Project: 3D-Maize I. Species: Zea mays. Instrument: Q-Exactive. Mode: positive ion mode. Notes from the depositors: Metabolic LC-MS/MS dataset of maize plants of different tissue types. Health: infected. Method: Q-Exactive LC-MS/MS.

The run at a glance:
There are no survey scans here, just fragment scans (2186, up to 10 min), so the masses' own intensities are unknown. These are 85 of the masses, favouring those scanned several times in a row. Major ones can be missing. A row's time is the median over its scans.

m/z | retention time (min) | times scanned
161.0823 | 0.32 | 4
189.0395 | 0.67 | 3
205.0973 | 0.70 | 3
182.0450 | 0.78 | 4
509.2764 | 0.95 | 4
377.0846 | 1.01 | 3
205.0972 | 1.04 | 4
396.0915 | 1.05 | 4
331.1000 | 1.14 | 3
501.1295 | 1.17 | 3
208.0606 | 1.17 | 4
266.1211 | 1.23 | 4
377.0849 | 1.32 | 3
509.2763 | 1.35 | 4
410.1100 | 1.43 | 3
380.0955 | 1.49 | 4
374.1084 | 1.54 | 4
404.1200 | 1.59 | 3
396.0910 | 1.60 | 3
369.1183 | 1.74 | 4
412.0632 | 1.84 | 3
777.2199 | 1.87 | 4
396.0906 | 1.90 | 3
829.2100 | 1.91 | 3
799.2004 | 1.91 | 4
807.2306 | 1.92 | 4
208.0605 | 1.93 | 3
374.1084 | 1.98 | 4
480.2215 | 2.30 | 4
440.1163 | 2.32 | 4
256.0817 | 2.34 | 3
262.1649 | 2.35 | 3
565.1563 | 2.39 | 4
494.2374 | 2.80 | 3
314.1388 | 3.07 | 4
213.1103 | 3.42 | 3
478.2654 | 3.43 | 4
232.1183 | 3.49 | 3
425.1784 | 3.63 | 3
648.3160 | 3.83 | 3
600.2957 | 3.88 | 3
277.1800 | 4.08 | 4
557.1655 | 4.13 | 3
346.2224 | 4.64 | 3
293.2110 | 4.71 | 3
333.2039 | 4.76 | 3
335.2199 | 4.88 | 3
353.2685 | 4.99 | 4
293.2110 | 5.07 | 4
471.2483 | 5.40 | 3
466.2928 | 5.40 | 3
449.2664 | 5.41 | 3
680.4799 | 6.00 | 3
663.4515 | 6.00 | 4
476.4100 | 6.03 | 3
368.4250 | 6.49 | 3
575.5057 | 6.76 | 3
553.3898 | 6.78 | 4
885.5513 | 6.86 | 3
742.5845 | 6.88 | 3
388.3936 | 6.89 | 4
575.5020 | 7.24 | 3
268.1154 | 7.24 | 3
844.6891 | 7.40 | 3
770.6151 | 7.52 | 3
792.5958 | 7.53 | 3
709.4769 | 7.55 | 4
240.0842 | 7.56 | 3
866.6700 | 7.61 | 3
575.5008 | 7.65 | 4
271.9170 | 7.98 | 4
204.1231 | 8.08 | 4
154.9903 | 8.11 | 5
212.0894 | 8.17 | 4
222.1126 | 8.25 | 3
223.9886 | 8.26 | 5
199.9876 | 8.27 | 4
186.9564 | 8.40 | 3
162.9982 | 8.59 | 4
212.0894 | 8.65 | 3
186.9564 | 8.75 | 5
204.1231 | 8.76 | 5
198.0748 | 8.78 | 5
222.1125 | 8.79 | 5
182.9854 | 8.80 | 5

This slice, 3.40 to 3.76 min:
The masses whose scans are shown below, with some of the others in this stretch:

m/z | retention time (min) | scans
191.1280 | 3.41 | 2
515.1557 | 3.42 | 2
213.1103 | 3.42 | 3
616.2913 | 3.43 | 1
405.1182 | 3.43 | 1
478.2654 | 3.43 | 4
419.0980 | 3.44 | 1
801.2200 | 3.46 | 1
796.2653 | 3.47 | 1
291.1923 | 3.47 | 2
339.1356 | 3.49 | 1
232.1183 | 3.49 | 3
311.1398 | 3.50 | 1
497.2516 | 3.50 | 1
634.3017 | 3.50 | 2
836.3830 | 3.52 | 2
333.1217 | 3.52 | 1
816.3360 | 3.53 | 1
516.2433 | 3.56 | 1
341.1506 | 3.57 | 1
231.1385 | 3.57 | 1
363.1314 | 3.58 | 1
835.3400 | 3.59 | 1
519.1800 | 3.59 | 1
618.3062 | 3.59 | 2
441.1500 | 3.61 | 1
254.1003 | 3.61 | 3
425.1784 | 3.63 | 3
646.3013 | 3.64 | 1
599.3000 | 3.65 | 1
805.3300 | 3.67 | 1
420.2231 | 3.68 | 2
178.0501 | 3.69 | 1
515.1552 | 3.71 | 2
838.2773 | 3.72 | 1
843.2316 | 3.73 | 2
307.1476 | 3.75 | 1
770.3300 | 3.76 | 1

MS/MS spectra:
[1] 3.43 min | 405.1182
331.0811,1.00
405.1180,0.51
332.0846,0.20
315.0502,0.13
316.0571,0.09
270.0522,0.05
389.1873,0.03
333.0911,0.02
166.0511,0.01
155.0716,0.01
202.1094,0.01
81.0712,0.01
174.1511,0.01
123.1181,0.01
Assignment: C20H21O9+; most likely C20H20O9 as [M+H]+. No structure assigned. (p = 0.91). Class: Flavonoids.
Peak formulas, by exact mass: 315.0502: C16H11O7+ (loss of C4H10O2); 331.0811: C17H15O7+ (loss of C3H6O2); 405.1180: C20H21O9+ (precursor)

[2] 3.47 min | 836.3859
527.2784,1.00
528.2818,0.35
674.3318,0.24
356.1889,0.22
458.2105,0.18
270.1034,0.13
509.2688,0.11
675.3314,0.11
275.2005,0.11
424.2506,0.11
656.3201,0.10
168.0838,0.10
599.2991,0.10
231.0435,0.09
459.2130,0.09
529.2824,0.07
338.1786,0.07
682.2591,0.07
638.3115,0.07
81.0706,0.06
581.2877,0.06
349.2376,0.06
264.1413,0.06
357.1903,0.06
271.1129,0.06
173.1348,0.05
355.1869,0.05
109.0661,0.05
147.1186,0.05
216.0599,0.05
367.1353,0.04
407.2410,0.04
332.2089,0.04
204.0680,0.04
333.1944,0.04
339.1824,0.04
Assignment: Neutral losses: C6H10O5 to 674.3318. Fragments with one fitting formula: 81.0706 C6H9+.

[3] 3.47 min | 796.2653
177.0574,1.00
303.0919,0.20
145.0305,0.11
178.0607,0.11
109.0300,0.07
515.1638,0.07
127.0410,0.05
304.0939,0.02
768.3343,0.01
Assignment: Composition C36H46NO19+; not identified further. (p = 1.00). Class: Carboxylic acids and derivatives.
Peak formulas, by exact mass: 177.0574: C13H7N+•; 303.0919: C9H19O11+

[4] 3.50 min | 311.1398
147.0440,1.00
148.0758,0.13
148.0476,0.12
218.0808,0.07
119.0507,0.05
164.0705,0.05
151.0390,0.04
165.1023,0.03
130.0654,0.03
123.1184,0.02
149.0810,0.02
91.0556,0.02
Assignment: Best ion formula, uncertain: C18H19N2O3+. (p = 0.54).
Peak formulas, by exact mass: 147.0440: C9H7O2+ (loss of C9H12N2O); 148.0758: C9H10NO+ (loss of C9H9NO2); 164.0705: C9H10NO2+ (loss of C9H9NO); 218.0808: C12H12NO3+ (loss of C6H7N)

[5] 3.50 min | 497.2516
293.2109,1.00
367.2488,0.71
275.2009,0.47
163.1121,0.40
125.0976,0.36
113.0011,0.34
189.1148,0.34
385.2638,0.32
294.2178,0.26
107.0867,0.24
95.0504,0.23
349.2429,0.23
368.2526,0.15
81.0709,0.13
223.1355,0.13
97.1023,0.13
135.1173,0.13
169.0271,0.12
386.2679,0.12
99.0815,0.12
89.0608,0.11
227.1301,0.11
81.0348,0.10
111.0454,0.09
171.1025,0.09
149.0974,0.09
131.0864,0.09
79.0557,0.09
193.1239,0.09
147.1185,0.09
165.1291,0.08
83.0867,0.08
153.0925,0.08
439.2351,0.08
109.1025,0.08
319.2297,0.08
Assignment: Fragments with one fitting formula: 171.1025 C9H15O3+, 163.1121 C11H15O+, 135.1173 C10H15+, 131.0864 C10H11+.

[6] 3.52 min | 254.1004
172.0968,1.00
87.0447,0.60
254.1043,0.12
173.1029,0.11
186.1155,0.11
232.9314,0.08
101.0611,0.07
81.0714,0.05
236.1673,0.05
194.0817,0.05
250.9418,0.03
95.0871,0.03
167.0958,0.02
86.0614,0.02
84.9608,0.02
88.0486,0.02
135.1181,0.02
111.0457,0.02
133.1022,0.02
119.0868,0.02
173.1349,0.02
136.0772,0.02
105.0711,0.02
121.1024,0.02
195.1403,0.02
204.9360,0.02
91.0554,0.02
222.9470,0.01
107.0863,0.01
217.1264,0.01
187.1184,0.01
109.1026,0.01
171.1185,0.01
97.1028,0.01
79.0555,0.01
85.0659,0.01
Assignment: C10H17NNaO5+; most likely C10H17NO5 as [M+Na]+. No structure assigned. (p = 0.91). Class: Carboxylic acids and derivatives. This ion alone may not settle the call.
Peak formulas, by exact mass: 87.0447: C4H7O2+ (loss of C6H10NNaO3); 172.0968: C8H14NO3+ (loss of C2H3NaO2); 194.0817: C10H12NO3+

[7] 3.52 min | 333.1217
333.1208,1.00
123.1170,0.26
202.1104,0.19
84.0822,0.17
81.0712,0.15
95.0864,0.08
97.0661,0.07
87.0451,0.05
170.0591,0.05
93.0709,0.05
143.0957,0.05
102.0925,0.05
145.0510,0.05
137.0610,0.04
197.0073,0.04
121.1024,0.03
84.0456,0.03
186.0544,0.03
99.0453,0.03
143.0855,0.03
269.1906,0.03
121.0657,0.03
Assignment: Fragments with one fitting formula: 145.0510 C7H5N4+, 143.0855 C11H11+, 123.1170 C9H15+, 121.0657 C8H9O+, 95.0864 C7H11+.

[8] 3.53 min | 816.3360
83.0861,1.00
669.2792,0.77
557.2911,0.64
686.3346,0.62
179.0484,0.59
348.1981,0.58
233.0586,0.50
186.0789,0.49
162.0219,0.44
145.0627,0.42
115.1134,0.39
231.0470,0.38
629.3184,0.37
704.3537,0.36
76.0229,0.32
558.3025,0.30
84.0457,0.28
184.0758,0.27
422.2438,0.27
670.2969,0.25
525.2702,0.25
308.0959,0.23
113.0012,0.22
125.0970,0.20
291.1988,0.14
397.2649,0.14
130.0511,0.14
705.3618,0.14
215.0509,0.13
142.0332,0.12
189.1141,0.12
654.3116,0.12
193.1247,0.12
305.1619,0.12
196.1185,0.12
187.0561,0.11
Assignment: Fragments with one fitting formula: 125.0970 C8H13O+, 83.0861 C6H11+.

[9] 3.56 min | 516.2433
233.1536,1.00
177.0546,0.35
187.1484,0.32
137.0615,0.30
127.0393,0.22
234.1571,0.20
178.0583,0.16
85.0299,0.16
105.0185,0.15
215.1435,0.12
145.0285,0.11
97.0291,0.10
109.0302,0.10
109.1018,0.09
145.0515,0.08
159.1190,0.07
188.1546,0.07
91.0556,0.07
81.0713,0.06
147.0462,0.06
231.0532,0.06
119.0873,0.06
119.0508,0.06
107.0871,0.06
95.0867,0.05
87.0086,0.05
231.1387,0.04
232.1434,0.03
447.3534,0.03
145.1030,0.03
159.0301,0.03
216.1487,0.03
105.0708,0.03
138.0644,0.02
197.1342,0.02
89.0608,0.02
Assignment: C24H38NO11+; most likely C24H34O11 as [M+NH4]+. No structure assigned. (p = 0.95).
Peak formulas, by exact mass: 87.0086: C3H3O3+; 97.0291: C5H5O2+; 105.0185: C3H5O4+; 109.1018: C8H13+; 127.0393: C6H7O3+; 145.0285: C9H5O2+; 177.0546: C10H9O3+; 187.1484: C14H19+; 215.1435: C15H19O+; 233.1536: C15H21O2+

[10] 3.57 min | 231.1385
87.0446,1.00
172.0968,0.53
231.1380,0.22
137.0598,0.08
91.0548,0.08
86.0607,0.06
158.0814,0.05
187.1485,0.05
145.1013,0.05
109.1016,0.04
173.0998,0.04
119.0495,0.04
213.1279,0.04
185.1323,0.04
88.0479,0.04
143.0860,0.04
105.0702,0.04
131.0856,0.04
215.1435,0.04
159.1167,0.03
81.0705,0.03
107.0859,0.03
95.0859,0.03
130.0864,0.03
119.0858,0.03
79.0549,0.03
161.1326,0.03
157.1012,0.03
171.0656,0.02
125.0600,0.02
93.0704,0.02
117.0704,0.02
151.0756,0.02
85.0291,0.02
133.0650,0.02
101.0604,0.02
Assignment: Composition C15H19O2+; not identified further. (p = 1.00).
Possible structures (probability): Dehydrocostus lactone, C=C1C(=O)OC2C1CCC(=C)C1CCC(=C)C12 as [M+H]+, p=8%; Atractylenolide III, C=C1CCCC2(C)CC3(O)OC(=O)C(C)=C3CC12 as [M+H-H2O]+, p=4%; C=C1C(=O)OC2C1CCC1(C)C3CC3C(=C)C21 as [M+H]+, p=3%; other, p=85%
Peak formulas, by exact mass: 87.0446: C4H7O2+ (loss of C11H12); 91.0548: C7H7+ (loss of C8H12O2); 109.1016: C8H13+ (loss of C7H6O2); 119.0495: C8H7O+ (loss of C7H12O); 137.0598: C8H9O2+ (loss of C7H10); 145.1013: C11H13+ (loss of C4H6O2); 185.1323: C14H17+ (loss of CH2O2); 187.1485: C14H19+ (loss of CO2); 213.1279: C15H17O+ (loss of H2O); 231.1380: C15H19O2+ (precursor)

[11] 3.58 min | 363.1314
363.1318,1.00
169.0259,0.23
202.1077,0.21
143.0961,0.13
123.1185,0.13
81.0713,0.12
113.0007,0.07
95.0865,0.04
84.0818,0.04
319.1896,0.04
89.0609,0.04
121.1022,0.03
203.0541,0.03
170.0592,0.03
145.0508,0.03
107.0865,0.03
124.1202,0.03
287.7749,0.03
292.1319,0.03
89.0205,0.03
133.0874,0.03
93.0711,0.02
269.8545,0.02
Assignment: Best ion formula, uncertain: C19H20N2NaO4+. (p = 0.55).
Peak formulas, by exact mass: 84.0818: C5H10N+; 93.0711: C7H9+; 95.0865: C7H11+; 107.0865: C8H11+; 121.1022: C9H13+; 145.0508: C6H9O4+; 169.0259: C9H6NaO2+ (loss of C10H14N2O2); 202.1077: C9H16NO4+ (loss of C10H4NNa); 292.1319: C17H19NNaO2+ (loss of C2HNO2); 363.1318: C19H20N2NaO4+ (precursor)

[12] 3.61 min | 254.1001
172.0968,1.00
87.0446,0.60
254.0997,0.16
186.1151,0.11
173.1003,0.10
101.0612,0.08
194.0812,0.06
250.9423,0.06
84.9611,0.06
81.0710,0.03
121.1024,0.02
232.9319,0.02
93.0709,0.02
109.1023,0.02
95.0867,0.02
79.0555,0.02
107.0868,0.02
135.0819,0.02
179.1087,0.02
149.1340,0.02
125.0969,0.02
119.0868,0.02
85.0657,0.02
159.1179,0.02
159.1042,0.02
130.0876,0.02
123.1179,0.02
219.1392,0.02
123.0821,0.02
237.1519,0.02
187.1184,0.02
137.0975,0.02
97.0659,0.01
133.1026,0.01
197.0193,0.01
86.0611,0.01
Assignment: C10H17NNaO5+; most likely C10H17NO5 as [M+Na]+. No structure assigned. (p = 0.91). Class: Carboxylic acids and derivatives. This ion alone may not settle the call.
Peak formulas, by exact mass: 87.0446: C4H7O2+ (loss of C6H10NNaO3); 172.0968: C8H14NO3+ (loss of C2H3NaO2); 194.0812: C10H12NO3+; 254.0997: C10H17NNaO5+ (precursor)

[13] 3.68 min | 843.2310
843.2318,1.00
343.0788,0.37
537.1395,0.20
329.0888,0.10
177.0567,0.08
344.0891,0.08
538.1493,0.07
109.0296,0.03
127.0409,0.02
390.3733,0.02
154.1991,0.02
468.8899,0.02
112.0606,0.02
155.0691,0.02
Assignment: Smiglaside C (Not validated), COc1cc(C=CC(=O)OCC2OC(CO)(OC3OC(COC(C)=O)C(OC(C)=O)C(O)C3OC(C)=O)C(OC(=O)C=Cc3ccc(O)c(OC)c3)C2O)ccc1O or a close isomer (C38H44O20, [M+Na]+). (p = 0.94). Class: Carboxylic acids and derivatives.
Possible structures for C38H44O20 [M+Na]+ (probability): Smiglaside C (Not validated), COc1cc(C=CC(=O)OCC2OC(CO)(OC3OC(COC(C)=O)C(OC(C)=O)C(O)C3OC(C)=O)C(OC(=O)C=Cc3ccc(O)c(OC)c3)C2O)ccc1O, p=42%; COc1cc(C=CC(=O)OCC2OC(COC(C)=O)(OC3OC(COC(C)=O)C(O)C(O)C3OC(C)=O)C(OC(=O)C=Cc3ccc(O)c(OC)c3)C2O)ccc1O, p=4%; other, p=54%
Peak formulas, by exact mass: 109.0296: C6H5O2+; 155.0691: C6H12NaO3+; 329.0888: C14H17O9+; 343.0788: C16H16NaO7+; 344.0891: C18H16O7+•; 843.2318: C38H44NaO20+ (precursor)

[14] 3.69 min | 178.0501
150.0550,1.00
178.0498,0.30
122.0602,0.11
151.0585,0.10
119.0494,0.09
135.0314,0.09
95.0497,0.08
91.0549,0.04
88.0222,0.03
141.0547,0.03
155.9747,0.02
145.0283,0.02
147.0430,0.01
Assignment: Composition C9H8NO3+; not identified further. (p = 1.00).
Peak formulas, by exact mass: 91.0549: C7H7+ (loss of C2HNO3); 95.0497: C6H7O+ (loss of C3HNO2); 119.0494: C8H7O+ (loss of CHNO2); 122.0602: C7H8NO+ (loss of C2O2); 150.0550: C8H8NO2+ (loss of CO); 178.0498: C9H8NO3+ (precursor)

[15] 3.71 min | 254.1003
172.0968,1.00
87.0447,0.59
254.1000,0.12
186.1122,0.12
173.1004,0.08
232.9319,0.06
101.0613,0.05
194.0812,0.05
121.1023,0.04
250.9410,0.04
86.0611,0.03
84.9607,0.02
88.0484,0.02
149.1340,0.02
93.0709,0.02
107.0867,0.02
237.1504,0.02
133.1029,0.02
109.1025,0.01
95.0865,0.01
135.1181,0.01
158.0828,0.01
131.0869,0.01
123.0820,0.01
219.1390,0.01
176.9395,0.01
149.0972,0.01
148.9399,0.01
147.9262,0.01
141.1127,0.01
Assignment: C10H17NNaO5+; most likely C10H17NO5 as [M+Na]+. No structure assigned. (p = 0.91). Class: Carboxylic acids and derivatives. This ion alone may not settle the call.
Peak formulas, by exact mass: 87.0447: C4H7O2+ (loss of C6H10NNaO3); 172.0968: C8H14NO3+ (loss of C2H3NaO2); 186.1122: C9H16NO3+ (loss of CHNaO2); 194.0812: C10H12NO3+; 254.1000: C10H17NNaO5+ (precursor)

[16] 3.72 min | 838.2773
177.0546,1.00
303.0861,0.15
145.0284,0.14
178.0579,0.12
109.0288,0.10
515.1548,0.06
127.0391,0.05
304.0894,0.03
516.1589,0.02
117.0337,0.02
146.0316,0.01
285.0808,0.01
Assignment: Elutes with scan 13, and together they fit one molecule, C38H44O20, as [M+Na]+ there and [M+NH4]+ here. Smiglaside C (Not validated), COc1cc(C=CC(=O)OCC2OC(CO)(OC3OC(COC(C)=O)C(OC(C)=O)C(O)C3OC(C)=O)C(OC(=O)C=Cc3ccc(O)c(OC)c3)C2O)ccc1O or a close isomer (C38H44O20, [M+NH4]+). (p = 0.99). Class: Carboxylic acids and derivatives.
Possible structures for C38H44O20 [M+NH4]+ (probability): Smiglaside C (Not validated), COc1cc(C=CC(=O)OCC2OC(CO)(OC3OC(COC(C)=O)C(OC(C)=O)C(O)C3OC(C)=O)C(OC(=O)C=Cc3ccc(O)c(OC)c3)C2O)ccc1O, p=35%; COc1cc(C=CC(=O)OCC2OC(COC(C)=O)(OC3OC(COC(C)=O)C(O)C(O)C3O)C(OC(=O)C=Cc3ccc(O)c(OC)c3)C2OC(C)=O)ccc1O, p=3%; other, p=62%
Peak formulas, by exact mass: 109.0288: C6H5O2+; 127.0391: C6H7O3+; 145.0284: C9H5O2+; 177.0546: C10H9O3+; 303.0861: C16H15O6+; 515.1548: C26H27O11+

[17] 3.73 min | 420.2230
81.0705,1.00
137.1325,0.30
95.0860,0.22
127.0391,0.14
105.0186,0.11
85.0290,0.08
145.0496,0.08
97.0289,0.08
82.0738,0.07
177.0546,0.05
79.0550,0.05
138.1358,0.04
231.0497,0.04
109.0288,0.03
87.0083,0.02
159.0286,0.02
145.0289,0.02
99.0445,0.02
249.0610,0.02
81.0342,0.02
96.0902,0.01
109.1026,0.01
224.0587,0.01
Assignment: C19H34NO9+; most likely C19H30O9 as [M+NH4]+. No structure assigned. (p = 0.98).
Possible structures for C19H30O9 [M+NH4]+ (probability): C=CC(C)(CCC=C(C)C)OC1OC(COC(=O)CC(=O)O)C(O)C(O)C1O, p=44%; CC(C)=CCCC(C)=CCOC1OC(COC(=O)CC(=O)O)C(O)C(O)C1O, p=33%; other, p=23%
Peak formulas, by exact mass: 79.0550: C6H7+; 81.0705: C6H9+; 85.0290: C4H5O2+; 95.0860: C7H11+; 97.0289: C5H5O2+; 105.0186: C3H5O4+; 127.0391: C6H7O3+; 137.1325: C10H17+; 145.0496: C6H9O4+; 177.0546: C10H9O3+

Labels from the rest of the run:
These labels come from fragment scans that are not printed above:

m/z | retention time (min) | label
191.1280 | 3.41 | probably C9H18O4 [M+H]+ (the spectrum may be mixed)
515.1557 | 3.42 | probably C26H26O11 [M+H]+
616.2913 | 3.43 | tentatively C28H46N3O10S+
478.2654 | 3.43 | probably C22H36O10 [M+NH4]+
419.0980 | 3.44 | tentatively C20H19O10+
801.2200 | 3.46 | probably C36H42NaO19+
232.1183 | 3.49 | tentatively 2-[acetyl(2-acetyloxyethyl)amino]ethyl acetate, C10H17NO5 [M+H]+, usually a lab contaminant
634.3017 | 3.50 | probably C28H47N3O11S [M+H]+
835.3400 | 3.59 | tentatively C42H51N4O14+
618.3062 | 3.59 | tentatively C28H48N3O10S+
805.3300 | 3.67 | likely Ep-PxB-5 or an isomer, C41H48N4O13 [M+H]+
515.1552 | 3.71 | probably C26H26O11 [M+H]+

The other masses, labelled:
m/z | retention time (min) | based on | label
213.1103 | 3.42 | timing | probably [M+Na]+ of the molecule that gives 191.1280 (C9H18O4)
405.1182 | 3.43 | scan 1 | probably C20H20O9 [M+H]+
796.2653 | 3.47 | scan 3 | C36H46NO19+
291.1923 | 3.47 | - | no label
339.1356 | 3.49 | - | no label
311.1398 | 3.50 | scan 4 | tentatively C18H19N2O3+
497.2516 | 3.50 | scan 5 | no label
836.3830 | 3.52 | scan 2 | no label
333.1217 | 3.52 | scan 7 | no label
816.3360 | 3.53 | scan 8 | no label
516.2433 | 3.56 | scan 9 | probably C24H34O11 [M+NH4]+
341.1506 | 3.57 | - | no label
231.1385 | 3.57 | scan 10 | C15H19O2+
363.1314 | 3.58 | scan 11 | tentatively C19H20N2NaO4+
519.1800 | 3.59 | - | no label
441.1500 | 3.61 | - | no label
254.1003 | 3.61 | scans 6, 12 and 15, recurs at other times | probably C10H17NO5 [M+Na]+ (perhaps background, or a peak's tail)
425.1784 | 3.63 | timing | probably [M+Na]+ of the molecule that gives 420.2231 (C19H30O9)
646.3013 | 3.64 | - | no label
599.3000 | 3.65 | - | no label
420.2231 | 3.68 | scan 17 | probably C19H30O9 [M+NH4]+
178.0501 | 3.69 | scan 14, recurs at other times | C9H8NO3+ (perhaps background, or a peak's tail)
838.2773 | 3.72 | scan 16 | Smiglaside C (Not validated) or an isomer, C38H44O20 [M+NH4]+
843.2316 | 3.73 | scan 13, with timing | probably [M+Na]+ of the molecule that gives 838.2773 (Smiglaside C (Not validated) or an isomer)
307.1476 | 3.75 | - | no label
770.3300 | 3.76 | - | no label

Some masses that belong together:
- At 3.41 min, 2 masses probably come from one molecule, C9H18O4: 191.1280 [M+H]+ and 213.1103 [M+Na]+.
- At 3.68 min, 2 masses probably come from one molecule, C19H30O9: 420.2231 [M+NH4]+ and 425.1784 [M+Na]+.
- At 3.72 min, 2 masses probably come from one molecule, Smiglaside C (Not validated) or an isomer (C38H44O20): 838.2773 [M+NH4]+ and 843.2316 [M+Na]+.